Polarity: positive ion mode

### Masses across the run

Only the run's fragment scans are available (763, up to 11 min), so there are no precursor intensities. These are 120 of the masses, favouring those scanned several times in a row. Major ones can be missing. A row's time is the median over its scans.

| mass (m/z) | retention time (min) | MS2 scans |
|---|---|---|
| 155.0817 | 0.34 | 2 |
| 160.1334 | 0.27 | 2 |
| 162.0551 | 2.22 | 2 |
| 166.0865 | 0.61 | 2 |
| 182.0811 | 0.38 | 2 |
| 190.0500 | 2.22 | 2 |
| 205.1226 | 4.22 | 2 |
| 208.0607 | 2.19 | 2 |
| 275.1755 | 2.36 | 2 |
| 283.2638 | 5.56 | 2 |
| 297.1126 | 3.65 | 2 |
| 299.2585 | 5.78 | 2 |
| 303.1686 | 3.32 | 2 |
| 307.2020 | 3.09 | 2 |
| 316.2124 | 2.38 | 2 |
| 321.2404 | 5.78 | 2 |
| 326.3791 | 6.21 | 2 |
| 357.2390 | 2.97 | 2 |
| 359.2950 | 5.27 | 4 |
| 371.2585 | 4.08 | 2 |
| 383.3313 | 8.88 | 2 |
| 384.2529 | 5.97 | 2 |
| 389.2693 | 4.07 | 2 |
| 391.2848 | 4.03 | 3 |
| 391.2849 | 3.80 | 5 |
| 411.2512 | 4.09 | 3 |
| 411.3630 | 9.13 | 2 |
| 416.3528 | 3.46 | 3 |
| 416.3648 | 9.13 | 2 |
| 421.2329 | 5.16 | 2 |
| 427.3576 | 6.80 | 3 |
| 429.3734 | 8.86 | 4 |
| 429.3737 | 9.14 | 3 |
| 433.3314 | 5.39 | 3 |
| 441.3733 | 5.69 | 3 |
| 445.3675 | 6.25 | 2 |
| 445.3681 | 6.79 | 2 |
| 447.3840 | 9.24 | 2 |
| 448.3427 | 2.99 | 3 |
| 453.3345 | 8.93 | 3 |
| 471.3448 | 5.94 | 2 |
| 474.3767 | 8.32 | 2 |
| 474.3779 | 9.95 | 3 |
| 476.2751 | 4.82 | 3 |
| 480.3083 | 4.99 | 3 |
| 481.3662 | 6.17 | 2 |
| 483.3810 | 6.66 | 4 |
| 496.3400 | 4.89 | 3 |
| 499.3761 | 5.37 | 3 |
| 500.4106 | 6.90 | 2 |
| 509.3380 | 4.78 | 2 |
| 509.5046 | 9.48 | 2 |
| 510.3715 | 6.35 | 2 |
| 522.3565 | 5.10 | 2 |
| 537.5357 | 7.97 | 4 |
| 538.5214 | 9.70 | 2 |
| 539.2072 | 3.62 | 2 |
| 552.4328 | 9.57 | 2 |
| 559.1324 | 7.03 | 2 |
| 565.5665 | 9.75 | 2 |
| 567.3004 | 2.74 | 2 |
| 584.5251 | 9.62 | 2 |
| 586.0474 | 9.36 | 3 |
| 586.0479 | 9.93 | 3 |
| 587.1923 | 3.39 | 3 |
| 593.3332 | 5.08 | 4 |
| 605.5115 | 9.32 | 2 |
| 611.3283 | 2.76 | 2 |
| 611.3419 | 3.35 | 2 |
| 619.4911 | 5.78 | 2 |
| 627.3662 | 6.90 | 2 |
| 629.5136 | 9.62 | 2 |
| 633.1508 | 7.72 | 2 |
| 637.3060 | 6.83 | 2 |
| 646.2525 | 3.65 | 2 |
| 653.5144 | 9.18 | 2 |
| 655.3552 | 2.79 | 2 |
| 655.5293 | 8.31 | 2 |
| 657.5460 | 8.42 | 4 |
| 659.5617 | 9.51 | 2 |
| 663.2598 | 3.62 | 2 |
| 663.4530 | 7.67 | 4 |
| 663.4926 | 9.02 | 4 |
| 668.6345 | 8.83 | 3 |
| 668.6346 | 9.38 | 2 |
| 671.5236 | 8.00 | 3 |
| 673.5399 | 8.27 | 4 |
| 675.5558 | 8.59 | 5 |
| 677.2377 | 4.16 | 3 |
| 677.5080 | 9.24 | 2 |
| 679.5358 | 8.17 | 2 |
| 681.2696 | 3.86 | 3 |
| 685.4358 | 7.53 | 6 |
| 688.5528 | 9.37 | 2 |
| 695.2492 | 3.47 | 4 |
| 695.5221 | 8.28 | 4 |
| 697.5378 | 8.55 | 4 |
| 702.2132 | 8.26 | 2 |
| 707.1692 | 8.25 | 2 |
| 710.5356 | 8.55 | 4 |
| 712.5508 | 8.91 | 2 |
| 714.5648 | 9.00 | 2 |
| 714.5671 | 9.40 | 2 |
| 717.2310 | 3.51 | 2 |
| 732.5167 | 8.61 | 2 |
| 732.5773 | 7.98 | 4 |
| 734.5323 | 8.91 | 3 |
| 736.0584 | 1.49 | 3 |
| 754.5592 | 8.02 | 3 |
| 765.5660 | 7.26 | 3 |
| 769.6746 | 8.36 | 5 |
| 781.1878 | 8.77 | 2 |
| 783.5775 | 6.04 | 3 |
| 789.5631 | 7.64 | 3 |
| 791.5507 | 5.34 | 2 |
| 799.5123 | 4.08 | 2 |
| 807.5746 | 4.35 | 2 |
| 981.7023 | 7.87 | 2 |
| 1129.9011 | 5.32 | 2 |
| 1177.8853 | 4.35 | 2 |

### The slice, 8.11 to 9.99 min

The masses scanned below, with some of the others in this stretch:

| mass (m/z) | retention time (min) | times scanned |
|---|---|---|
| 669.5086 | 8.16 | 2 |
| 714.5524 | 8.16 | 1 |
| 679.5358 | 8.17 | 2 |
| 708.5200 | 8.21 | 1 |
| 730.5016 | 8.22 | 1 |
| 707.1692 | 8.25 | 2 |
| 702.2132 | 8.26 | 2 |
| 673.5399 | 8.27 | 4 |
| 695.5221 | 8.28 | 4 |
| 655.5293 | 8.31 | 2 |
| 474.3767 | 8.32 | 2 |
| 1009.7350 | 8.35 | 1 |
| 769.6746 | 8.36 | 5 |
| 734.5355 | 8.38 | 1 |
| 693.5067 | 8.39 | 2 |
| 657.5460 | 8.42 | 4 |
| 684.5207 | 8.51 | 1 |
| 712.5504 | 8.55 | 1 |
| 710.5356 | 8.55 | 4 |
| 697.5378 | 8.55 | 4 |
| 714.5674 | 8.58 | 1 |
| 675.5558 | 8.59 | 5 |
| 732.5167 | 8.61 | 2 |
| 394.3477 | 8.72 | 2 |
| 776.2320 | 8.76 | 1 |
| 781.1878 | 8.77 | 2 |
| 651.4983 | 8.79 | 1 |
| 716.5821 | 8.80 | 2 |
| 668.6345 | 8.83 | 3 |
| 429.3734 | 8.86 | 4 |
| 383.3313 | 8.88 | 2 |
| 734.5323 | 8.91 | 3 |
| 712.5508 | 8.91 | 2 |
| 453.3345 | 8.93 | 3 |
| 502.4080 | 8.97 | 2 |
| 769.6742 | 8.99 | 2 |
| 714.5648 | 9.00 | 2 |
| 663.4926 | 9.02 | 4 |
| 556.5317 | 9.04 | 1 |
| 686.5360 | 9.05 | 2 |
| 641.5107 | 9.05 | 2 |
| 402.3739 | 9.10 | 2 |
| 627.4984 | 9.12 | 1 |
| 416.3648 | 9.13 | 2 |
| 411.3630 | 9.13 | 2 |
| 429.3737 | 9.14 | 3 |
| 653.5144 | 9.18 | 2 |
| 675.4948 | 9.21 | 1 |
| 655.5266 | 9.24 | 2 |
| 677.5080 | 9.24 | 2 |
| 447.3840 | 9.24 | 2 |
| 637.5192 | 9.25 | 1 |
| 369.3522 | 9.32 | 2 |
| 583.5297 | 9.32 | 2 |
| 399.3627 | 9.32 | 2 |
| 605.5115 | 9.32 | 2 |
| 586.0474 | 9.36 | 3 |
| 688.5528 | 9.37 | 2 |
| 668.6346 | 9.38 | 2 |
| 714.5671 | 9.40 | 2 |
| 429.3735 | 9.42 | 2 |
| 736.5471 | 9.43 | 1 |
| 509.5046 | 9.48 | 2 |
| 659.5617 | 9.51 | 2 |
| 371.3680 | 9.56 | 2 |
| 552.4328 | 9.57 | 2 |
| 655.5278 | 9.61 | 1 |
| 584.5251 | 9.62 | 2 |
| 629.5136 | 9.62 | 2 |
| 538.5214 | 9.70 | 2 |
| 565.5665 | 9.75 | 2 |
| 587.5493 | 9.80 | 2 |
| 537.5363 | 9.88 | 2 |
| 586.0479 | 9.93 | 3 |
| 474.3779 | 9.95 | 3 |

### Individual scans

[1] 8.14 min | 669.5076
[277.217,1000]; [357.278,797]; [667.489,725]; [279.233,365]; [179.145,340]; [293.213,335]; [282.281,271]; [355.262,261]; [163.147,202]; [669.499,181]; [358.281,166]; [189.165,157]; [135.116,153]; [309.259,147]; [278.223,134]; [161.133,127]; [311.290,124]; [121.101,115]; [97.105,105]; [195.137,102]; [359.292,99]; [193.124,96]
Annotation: By mass alone: 161.133 C12H17+, 121.101 C9H13+. No confident formula. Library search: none.

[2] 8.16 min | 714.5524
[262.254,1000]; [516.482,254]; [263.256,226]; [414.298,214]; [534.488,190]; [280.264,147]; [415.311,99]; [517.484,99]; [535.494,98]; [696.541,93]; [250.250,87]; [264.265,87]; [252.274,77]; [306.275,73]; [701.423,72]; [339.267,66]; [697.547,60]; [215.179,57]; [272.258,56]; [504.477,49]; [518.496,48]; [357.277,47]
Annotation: Precursor loses C6H12O6 to 534.488. A weak lead: HexCer 34:2;O3, C40H75NO9, [M+H]+.

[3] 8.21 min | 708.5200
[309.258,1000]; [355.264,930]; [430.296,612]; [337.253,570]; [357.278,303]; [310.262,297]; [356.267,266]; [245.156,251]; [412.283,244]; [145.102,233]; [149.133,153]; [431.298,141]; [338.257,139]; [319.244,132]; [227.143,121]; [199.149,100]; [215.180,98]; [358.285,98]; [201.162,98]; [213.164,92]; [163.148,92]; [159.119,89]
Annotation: By mass alone: 163.148 C12H19+, 149.133 C11H17+, 145.102 C11H13+. No confident formula. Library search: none.

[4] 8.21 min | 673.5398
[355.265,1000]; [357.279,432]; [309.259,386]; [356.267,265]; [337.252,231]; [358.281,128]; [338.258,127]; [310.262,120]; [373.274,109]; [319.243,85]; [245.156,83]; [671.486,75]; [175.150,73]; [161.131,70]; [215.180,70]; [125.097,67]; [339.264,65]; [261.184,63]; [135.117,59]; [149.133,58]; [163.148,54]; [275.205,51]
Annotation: Ion C42H73O6+, likely [M+H]+ of C42H72O6; structure open. Class: Steroids and steroid derivatives.
Ranked candidates for C42H72O6 [M+H]+:
  CCCCCCC(O)CCCCCCCCCCC(=O)OC1CCC2(C)C(CCC3C2CC(=O)C2(C)C(C(C)CCC(=O)O)CCC32)C1 (in silico) (0.09)
  CCCCCCCCC=CCCCCCCCC(=O)OC1CCC2(C)C(C1)CC(O)C1C2CC(O)C2(C)C(C(C)CCC(=O)O)CCC12 (0.07)
  other (0.84)

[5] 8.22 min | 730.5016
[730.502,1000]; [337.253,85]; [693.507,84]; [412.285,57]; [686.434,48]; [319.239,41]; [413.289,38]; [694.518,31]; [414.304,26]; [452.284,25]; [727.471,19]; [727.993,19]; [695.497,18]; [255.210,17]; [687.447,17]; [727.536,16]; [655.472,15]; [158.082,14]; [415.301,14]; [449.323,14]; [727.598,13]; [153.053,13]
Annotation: Precursor loses C2H5NO2 to 655.472. Ion formula probably C39H73NO9P+. A better scan would help confirm this.

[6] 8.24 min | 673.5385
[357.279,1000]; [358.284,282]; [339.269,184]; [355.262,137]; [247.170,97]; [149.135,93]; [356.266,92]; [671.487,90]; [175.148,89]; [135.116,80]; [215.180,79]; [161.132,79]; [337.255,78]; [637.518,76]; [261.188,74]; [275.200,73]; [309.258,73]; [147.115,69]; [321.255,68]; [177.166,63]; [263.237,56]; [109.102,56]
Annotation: Ion formula probably C42H73O6+.
Ranked candidates for C42H72O6 [M+H]+:
  CCCCCCC(O)CC=CCCCCCCCC(=O)OC1CCC2(C)C(CCC3C2CC(O)C2(C)C(C(C)CCC(=O)O)CCC32)C1 (in silico) (0.07)
  CCCCCCC(O)CC=CCCCCCCCC(=O)OC1CCC2(C)C(C1)CC(O)C1C2CCC2(C)C(C(C)CCC(=O)O)CCC12 (in silico) (0.04)
  other (0.89)

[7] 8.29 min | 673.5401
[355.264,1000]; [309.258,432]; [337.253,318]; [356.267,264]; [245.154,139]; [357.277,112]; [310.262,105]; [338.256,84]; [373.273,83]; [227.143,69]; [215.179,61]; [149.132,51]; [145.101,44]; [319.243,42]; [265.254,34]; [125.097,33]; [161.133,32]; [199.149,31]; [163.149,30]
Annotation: Level 3: related to *OC1CCC2(C)C(C1)CC(O)C1C2CC(O)C2(C)C(C(C)CCC(=O)O)CCC12 with * = one 12:1 acyl chain, with +C6H12 (+84.0939 Da). That gives C42H72O6 ([M+H]+). Most simply C6H12 more (longer chain), position undetermined. The link is tentative.

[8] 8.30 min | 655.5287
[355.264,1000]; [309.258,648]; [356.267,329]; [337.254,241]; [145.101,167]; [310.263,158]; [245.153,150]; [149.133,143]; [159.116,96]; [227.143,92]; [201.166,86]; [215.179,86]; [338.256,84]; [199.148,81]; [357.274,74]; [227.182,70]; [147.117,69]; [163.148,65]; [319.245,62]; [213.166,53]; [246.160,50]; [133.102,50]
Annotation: Appears at about the same time as scan 4, and together they fit one molecule, C42H72O6, as [M+H]+ there and [M+H-H2O]+ here. That would make the ion C42H71O5+.
Ranked candidates for C42H70O5 [M+H]+:
  12-keto lithocholic acid-oleic acid, CCCCCCCCC=CCCCCCCCC(=O)OC1CCC2(C)C(CCC3C2CC(=O)C2(C)C(C(C)CCC(=O)O)CCC32)C1 (in silico) (0.19)
  other (0.81)

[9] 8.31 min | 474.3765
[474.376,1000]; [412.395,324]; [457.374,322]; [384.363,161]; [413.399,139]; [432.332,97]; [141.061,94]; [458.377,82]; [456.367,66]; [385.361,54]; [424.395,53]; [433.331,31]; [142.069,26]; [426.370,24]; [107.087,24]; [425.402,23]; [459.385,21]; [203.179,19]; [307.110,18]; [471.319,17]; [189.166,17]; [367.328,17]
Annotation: Precursor loses H2O to 456.367. Tentative formulas, best first: C30H52NOS+, score 0.14. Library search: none.

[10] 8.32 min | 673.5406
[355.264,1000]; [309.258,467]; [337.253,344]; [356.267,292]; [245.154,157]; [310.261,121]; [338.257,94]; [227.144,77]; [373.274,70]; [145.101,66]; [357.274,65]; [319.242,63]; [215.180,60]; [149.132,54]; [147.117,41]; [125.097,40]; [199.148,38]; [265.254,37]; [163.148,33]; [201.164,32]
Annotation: Peaks explained: 373.274 C24H37O3+, 355.264 C24H35O2+, 337.253 C24H33O+, 309.258 C23H33+, 245.154 C16H21O2+, 227.144 C16H19O+. Ion C42H73O6+, likely [M+H]+ of C42H72O6; structure open. Class: Steroids and steroid derivatives.
Ranked candidates for C42H72O6 [M+H]+:
  CCCCCCC(O)CCCCCCCCCCC(=O)OC1CCC2(C)C(CCC3C2CC(=O)C2(C)C(C(C)CCC(=O)O)CCC32)C1 (in silico) (0.09)
  CCCCCCCCC=CCCCCCCCC(=O)OC1CCC2(C)C(C1)CC(O)C1C2CC(O)C2(C)C(C(C)CCC(=O)O)CCC12 (0.07)
  other (0.84)

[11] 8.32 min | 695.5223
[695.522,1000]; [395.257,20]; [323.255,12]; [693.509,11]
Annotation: Elutes with scan 4, and the two masses fit one molecule, C42H72O6, as [M+H]+ there and [M+Na]+ here. So this ion is probably C42H72NaO6+.

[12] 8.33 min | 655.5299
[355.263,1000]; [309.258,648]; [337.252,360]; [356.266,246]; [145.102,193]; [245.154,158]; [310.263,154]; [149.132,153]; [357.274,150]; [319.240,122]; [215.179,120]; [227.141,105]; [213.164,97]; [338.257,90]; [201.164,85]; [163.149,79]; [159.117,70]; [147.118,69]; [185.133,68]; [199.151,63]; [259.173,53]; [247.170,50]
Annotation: Appears at about the same time as scan 4, and together they fit one molecule, C42H72O6, as [M+H]+ there and [M+H-H2O]+ here. The ion is then C42H71O5+.
Ranked candidates for C42H70O5 [M+H]+:
  12-keto lithocholic acid-oleic acid, CCCCCCCCC=CCCCCCCCC(=O)OC1CCC2(C)C(CCC3C2CC(=O)C2(C)C(C(C)CCC(=O)O)CCC32)C1 (in silico) (0.19)
  other (0.81)

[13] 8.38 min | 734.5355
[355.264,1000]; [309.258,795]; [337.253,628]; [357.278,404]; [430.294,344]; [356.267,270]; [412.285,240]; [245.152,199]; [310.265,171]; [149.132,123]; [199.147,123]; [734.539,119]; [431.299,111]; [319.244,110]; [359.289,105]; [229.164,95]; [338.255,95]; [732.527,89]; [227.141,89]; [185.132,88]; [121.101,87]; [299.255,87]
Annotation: Ion formula probably C44H73NNaO6+. A better scan would help confirm this.
Ranked candidates for C44H73NO6 [M+Na]+:
  CCCCCC=CCC=CCCCCCCCC(=O)OC1CCC2(C)C(CCC3C2CC(O)C2(C)C(C(C)CCC(=O)NCC(=O)O)CCC32)C1 (0.24)
  CCCCCC=CCC=CCCCCCCCC(=O)OC1CCC2(C)C(C1)CC(O)C1C2CCC2(C)C(C(C)CCC(=O)NCC(=O)O)CCC12 (in silico) (0.04)
  other (0.72)

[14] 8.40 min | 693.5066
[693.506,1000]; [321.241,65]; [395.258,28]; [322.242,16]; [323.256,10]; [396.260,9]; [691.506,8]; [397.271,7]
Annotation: Ion formula probably C42H70NaO6+.

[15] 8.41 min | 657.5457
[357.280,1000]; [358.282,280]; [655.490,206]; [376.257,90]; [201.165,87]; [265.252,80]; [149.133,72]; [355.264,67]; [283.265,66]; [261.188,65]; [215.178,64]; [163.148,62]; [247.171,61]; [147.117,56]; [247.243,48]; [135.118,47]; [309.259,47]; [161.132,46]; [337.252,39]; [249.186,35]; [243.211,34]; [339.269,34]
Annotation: Ion C42H73O5+, likely [M+H]+ of C42H72O5; structure open. Class: Steroids and steroid derivatives.

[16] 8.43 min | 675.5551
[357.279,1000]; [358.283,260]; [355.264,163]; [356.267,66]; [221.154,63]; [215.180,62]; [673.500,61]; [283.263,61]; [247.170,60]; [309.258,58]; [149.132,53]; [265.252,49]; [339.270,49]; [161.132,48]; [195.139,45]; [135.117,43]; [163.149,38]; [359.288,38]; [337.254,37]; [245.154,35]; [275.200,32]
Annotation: Ion C42H75O6+, likely [M+H]+ of C42H74O6; structure open. Class: Steroids and steroid derivatives.
Ranked candidates for C42H74O6 [M+H]+:
  CCCCCCC(O)CCCCCCCCCCC(=O)OC1CCC2(C)C(CCC3C2CC(O)C2(C)C(C(C)CCC(=O)O)CCC32)C1 (in silico) (0.08)
  CCCCCCC(O)CCCCCCCCCCC(=O)OC1CCC2(C)C(C1)CC(O)C1C2CCC2(C)C(C(C)CCC(=O)O)CCC12 (in silico) (0.06)
  other (0.86)

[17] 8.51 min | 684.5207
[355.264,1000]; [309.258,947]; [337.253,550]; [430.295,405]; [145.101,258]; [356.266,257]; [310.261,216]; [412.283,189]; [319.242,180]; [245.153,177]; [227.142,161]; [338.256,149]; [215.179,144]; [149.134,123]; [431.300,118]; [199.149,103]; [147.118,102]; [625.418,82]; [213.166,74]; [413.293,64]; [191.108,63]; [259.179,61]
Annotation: By mass alone: 145.101 C11H13+. No confident formula. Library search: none.

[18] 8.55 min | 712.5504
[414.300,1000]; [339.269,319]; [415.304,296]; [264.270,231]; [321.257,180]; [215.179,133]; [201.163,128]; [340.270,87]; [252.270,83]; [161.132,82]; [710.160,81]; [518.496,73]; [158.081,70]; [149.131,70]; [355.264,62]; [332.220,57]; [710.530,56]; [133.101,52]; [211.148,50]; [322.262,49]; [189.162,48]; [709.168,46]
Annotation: Fragments: 414.300 C26H40NO3+, 339.269 C24H35O+. Ion C44H74NO6+, likely [M+H]+ of C44H73NO6; structure open.
Ranked candidates for C44H73NO6 [M+H]+:
  CCCCCC=CCC=CCCCCCCCC(=O)OC1CCC2(C)C(CCC3C2CC(O)C2(C)C(C(C)CCC(=O)NCC(=O)O)CCC32)C1 (0.47)
  CCCCCC=CCC=CCCCCCCCC(=O)OC1CCC2(C)C(C1)CC(O)C1C2CCC2(C)C(C(C)CCC(=O)NCC(=O)O)CCC12 (in silico) (0.05)
  other (0.48)

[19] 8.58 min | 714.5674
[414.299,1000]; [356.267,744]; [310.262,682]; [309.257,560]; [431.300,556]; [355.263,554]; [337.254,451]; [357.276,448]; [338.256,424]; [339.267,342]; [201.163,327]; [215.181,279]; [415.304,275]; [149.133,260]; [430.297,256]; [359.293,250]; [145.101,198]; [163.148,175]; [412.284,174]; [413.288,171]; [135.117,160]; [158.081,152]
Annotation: Peaks explained: 355.263 C24H35O2+, 337.254 C24H33O+, 215.181 C16H23+, 201.163 C15H21+. Ion formula probably C44H76NO6+.

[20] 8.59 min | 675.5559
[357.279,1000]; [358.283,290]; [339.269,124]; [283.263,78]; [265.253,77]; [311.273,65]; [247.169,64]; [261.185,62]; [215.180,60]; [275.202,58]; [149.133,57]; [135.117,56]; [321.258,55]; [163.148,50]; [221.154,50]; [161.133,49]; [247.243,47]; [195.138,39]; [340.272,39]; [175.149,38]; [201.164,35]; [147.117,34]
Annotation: Assigned product ions: 357.279 C24H37O2+, 339.269 C24H35O+, 311.273 C23H35+, 283.263 C18H35O2+, 265.253 C18H33O+, 247.169 C16H23O2+. The ion is C42H75O6+. Class: Steroids and steroid derivatives.

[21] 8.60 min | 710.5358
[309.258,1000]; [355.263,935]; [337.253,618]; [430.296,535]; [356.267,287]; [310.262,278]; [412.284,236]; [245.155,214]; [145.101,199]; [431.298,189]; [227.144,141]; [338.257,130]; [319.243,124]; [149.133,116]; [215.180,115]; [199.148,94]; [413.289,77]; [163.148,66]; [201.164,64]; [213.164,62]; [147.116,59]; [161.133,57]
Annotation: Peaks explained: 355.263 C24H35O2+, 337.253 C24H33O+, 309.258 C23H33+. Ion C44H72NO6+, likely [M+H]+ of C44H71NO6; structure open. Class: Steroids and steroid derivatives.
Ranked candidates for C44H71NO6 [M+H]+:
  CCCCCC=CCC=CCCCCCCCC(=O)OC1CCC2(C)C(CCC3C2CC(=O)C2(C)C(C(C)CCC(=O)NCC(=O)O)CCC32)C1 (in silico) (0.21)
  other (0.79)

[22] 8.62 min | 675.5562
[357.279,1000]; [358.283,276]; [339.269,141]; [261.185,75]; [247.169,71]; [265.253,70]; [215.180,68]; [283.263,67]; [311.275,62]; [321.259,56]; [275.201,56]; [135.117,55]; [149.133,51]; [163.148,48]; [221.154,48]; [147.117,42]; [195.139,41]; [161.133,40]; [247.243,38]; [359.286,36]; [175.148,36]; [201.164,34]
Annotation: Fragments: 357.279 C24H37O2+, 339.269 C24H35O+. The ion is C42H75O6+. Class: Steroids and steroid derivatives.

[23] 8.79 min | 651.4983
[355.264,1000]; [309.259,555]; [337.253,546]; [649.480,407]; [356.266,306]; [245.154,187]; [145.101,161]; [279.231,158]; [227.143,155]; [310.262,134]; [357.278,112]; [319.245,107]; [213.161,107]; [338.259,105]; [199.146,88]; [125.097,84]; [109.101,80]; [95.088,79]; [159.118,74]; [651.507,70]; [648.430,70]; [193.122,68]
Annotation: By mass alone: 145.101 C11H13+, 125.097 C8H13O+. No confident formula. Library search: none.

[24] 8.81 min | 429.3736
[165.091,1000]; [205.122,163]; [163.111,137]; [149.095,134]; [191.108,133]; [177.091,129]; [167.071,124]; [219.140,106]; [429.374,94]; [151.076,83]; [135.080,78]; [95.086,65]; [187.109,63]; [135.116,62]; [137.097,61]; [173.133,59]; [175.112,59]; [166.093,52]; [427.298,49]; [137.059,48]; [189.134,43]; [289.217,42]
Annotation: The ion is C29H49O2+. Class: Prenol lipids.
Ranked candidates for C29H48O2 [M+H]+:
  Cc1c(C)c2c(c(C)c1O)CCC(C)(C=CCC(C)CCCC(C)CCCC(C)C)O2 (0.26)
  other (0.74)

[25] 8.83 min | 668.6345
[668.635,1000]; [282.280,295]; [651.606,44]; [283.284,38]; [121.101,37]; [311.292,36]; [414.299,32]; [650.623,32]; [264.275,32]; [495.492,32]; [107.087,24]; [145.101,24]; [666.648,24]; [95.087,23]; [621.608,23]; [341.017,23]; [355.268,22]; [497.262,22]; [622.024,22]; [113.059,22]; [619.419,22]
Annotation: The ion is C45H82NO2+.

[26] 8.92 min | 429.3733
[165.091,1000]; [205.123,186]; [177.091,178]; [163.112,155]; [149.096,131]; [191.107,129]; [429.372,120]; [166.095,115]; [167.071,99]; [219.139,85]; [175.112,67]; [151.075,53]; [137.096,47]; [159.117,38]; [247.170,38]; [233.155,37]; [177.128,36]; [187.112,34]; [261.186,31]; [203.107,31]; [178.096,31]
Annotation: The ion is C29H49O2+. Class: Prenol lipids.

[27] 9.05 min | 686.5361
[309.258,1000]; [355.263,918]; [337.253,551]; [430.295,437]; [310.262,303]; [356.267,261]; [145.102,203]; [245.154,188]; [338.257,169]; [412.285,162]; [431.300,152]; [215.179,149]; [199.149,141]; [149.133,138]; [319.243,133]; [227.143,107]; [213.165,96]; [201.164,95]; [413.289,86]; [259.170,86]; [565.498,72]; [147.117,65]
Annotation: Peaks explained: 430.295 C26H40NO4+, 355.263 C24H35O2+, 337.253 C24H33O+, 309.258 C23H33+, 245.154 C16H21O2+, 145.102 C11H13+. Ion C42H72NO6+, likely [M+H]+ of C42H71NO6; structure open. Class: Steroids and steroid derivatives.
Ranked candidates for C42H71NO6 [M+H]+:
  CCCCCCCCCCCCCCCC(=O)OC1CCC2(C)C(CCC3C2CC(=O)C2(C)C(C(C)CCC(=O)NCC(=O)O)CCC32)C1 (in silico) (0.18)
  other (0.82)

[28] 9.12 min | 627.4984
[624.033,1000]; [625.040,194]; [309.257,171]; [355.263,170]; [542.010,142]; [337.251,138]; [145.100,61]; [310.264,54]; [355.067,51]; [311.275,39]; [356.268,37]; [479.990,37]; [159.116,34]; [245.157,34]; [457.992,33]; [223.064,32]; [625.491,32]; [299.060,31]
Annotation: Ion formula probably C40H67O5+. Much of the strong signal is not assigned to this ion.

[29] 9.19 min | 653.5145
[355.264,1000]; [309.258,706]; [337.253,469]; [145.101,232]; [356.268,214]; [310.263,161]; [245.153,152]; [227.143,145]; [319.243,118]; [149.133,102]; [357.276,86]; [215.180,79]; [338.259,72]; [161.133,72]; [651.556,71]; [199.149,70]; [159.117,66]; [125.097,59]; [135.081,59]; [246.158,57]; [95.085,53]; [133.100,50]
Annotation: Ion C42H69O5+, likely [M+H]+ of C42H68O5; structure open. Class: Steroids and steroid derivatives.
Ranked candidates for C42H68O5 [M+H]+:
  CCCCCC=CCC=CCCCCCCCC(=O)OC1CCC2(C)C(CCC3C2CC(=O)C2(C)C(C(C)CCC(=O)O)CCC32)C1 (in silico) (0.21)
  other (0.79)

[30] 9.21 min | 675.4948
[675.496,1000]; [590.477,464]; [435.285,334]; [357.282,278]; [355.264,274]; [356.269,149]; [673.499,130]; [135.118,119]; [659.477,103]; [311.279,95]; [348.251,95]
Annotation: Appears at about the same time as scan 29, and together they fit one molecule, C42H68O5, as [M+H]+ there and [M+Na]+ here. That would make the ion C42H68NaO5+.

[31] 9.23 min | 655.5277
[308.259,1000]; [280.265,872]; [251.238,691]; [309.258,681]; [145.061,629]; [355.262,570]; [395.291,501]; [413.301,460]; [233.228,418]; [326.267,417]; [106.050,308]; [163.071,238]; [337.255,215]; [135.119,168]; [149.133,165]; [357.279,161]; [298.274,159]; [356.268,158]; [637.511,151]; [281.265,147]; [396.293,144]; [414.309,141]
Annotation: Ion C37H71N2O7+, likely [M+H]+ of C37H70N2O7; structure open. Class: Carboxylic acids and derivatives.
Ranked candidates for C37H70N2O7 [M+H]+:
  CC(C)CCCCCCCCCCCC(=O)OC(CCCCCCCCCCCC(C)C)CC(=O)NCC(=O)NC(CO)C(=O)O (0.49)
  NAGlySer 15:0/17:0, CCCCCCCCCCCCCCC(=O)OC(CCCCCCCC)CCCCCCCC(=O)NCC(=O)NC(CO)C(=O)O (0.05)
  other (0.46)

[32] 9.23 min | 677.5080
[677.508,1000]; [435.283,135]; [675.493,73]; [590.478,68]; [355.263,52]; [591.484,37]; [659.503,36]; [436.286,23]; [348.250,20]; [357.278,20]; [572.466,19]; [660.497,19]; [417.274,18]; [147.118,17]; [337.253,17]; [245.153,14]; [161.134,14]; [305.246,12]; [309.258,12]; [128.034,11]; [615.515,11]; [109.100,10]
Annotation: Appears at about the same time as scan 31, and the two masses fit one molecule, C37H70N2O7, as [M+H]+ there and [M+Na]+ here. The ion is then C37H70N2NaO7+.
Ranked candidates for C37H70N2O7 [M+Na]+:
  CC(C)CCCCCCCCCCCC(=O)OC(CCCCCCCCCCCC(C)C)CC(=O)NCC(=O)NC(CO)C(=O)O (0.48)
  NAGlySer 15:0/17:0, CCCCCCCCCCCCCCC(=O)OC(CCCCCCCC)CCCCCCCC(=O)NCC(=O)NC(CO)C(=O)O (0.11)
  CCCC(C)CCCCCCCCCC(CC(=O)NCC(=O)NC(CO)C(=O)O)OC(=O)CCCCCCCCCCCC(C)C (0.06)
  other (0.35)

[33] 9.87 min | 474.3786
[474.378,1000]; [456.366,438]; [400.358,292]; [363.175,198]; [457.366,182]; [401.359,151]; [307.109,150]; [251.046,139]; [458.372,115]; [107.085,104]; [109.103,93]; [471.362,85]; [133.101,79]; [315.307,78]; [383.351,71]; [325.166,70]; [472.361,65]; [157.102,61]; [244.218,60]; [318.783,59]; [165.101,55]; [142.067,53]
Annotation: By mass alone: 157.102 C12H13+, 133.101 C10H13+. No confident formula. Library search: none.

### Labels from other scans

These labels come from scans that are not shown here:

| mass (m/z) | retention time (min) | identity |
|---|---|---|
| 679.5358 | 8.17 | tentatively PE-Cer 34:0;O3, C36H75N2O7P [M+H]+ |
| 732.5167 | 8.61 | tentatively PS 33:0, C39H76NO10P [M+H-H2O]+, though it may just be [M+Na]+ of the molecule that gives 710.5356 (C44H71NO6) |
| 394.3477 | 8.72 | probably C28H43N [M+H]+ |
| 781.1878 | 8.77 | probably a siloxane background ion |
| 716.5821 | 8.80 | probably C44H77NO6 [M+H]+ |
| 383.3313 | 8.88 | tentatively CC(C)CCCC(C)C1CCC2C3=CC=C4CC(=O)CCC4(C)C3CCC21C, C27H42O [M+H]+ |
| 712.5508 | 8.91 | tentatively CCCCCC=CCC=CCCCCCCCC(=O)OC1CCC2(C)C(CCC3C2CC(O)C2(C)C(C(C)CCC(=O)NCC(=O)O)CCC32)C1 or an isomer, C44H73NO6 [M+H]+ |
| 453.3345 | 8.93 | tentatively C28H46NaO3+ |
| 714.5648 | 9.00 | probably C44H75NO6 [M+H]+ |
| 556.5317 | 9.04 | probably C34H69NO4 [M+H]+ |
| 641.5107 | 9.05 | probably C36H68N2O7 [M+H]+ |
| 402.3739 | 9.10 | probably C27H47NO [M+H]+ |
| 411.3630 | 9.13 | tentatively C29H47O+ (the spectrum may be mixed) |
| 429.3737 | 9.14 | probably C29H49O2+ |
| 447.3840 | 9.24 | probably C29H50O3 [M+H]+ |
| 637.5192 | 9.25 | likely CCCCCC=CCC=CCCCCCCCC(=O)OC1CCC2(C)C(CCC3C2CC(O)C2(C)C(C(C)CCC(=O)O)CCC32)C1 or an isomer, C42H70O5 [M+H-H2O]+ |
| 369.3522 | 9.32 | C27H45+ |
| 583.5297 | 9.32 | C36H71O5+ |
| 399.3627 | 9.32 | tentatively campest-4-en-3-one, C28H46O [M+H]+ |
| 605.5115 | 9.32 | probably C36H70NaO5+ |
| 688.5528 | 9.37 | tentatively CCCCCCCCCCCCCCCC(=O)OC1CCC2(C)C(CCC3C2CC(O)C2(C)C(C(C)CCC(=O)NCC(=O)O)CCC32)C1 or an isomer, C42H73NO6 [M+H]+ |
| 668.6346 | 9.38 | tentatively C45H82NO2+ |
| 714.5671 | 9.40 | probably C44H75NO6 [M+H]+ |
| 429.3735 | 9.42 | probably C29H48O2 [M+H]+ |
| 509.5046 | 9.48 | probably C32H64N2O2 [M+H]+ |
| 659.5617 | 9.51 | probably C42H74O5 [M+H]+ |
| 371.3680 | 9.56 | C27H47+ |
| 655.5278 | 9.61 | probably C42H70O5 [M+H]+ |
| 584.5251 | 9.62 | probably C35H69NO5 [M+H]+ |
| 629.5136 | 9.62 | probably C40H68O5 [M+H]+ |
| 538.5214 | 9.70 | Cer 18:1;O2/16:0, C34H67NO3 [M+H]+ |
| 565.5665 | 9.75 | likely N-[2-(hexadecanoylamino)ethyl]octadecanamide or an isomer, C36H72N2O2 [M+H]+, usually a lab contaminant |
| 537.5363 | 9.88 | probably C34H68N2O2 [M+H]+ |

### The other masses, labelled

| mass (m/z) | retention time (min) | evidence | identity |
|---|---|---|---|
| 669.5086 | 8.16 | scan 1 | no label |
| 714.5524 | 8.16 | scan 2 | tentatively HexCer 34:2;O3, C40H75NO9 [M+H]+ |
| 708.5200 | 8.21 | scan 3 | no label |
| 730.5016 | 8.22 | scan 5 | tentatively C39H73NO9P+ |
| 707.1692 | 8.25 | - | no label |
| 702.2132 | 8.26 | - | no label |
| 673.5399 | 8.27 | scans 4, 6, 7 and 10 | probably C42H72O6 [M+H]+ |
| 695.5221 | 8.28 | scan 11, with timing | probably [M+Na]+ of the molecule that gives 673.5399 (C42H72O6) |
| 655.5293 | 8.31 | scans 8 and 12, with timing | probably [M+H-H2O]+ of the molecule that gives 673.5399 (C42H72O6) |
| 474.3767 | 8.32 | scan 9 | no label |
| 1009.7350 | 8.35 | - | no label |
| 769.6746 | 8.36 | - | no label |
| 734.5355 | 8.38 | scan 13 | tentatively C44H73NNaO6+ |
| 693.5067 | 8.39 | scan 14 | tentatively C42H70NaO6+ |
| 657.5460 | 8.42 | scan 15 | probably C42H72O5 [M+H]+ |
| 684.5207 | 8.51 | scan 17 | no label |
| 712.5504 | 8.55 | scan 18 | probably C44H73NO6 [M+H]+ |
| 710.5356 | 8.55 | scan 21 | probably C44H71NO6 [M+H]+ |
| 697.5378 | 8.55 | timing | probably [M+Na]+ of the molecule that gives 675.5558 (C42H74O6) |
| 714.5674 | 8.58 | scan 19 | tentatively C44H76NO6+ |
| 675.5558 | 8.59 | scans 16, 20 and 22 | probably C42H74O6 [M+H]+ |
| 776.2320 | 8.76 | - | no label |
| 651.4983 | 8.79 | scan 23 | no label |
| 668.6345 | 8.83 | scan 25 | C45H82NO2+ |
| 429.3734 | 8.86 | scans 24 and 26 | C29H49O2+ |
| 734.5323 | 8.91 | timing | probably [M+Na]+ of the molecule that gives 712.5508 (C44H73NO6) |
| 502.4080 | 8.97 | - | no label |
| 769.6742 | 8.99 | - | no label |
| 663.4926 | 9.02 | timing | probably [M+Na]+ of the molecule that gives 641.5107 (C36H68N2O7) |
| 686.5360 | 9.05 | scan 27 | probably C42H71NO6 [M+H]+ |
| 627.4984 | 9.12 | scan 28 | tentatively C40H67O5+ (the spectrum may be mixed) |
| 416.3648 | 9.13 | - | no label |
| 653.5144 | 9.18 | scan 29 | probably C42H68O5 [M+H]+ |
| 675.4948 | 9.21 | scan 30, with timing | probably [M+Na]+ of the molecule that gives 653.5144 (C42H68O5) |
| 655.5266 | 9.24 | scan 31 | probably C37H70N2O7 [M+H]+ |
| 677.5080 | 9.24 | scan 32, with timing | probably [M+Na]+ of the molecule that gives 655.5266 (C37H70N2O7) |
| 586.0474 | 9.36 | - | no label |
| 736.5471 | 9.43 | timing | probably [M+Na]+ of the molecule that gives 714.5671 (C44H75NO6) |
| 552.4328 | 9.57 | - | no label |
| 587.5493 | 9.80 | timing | probably [M+Na]+ of the molecule that gives 565.5665 (likely N-[2-(hexadecanoylamino)ethyl]octadecanamide or an isomer), usually a lab contaminant |
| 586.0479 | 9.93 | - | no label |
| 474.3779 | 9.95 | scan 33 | no label |

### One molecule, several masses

- At 8.27 min, 3 masses probably come from one molecule, C42H72O6: 673.5399 [M+H]+, 695.5221 [M+Na]+ and 655.5293 [M+H-H2O]+.
- At 8.59 min, 2 masses probably come from one molecule, C42H74O6: 675.5558 [M+H]+ and 697.5378 [M+Na]+.
- At 8.91 min, 2 masses probably come from one molecule, tentatively CCCCCC=CCC=CCCCCCCCC(=O)OC1CCC2(C)C(CCC3C2CC(O)C2(C)C(C(C)CCC(=O)NCC(=O)O)CCC32)C1 or an isomer (C44H73NO6): 712.5508 [M+H]+ and 734.5323 [M+Na]+.
- At 9.05 min, 2 masses probably come from one molecule, C36H68N2O7: 641.5107 [M+H]+ and 663.4926 [M+Na]+.
- At 9.18 min, 2 masses probably come from one molecule, C42H68O5: 653.5144 [M+H]+ and 675.4948 [M+Na]+.
- At 9.24 min, 2 masses probably come from one molecule, C37H70N2O7: 655.5266 [M+H]+ and 677.5080 [M+Na]+.
- At 9.40 min, 2 masses probably come from one molecule, C44H75NO6: 714.5671 [M+H]+ and 736.5471 [M+Na]+.
- At 9.75 min, 2 masses probably come from one molecule, likely N-[2-(hexadecanoylamino)ethyl]octadecanamide or an isomer (C36H72N2O2), usually a lab contaminant: 565.5665 [M+H]+ and 587.5493 [M+Na]+.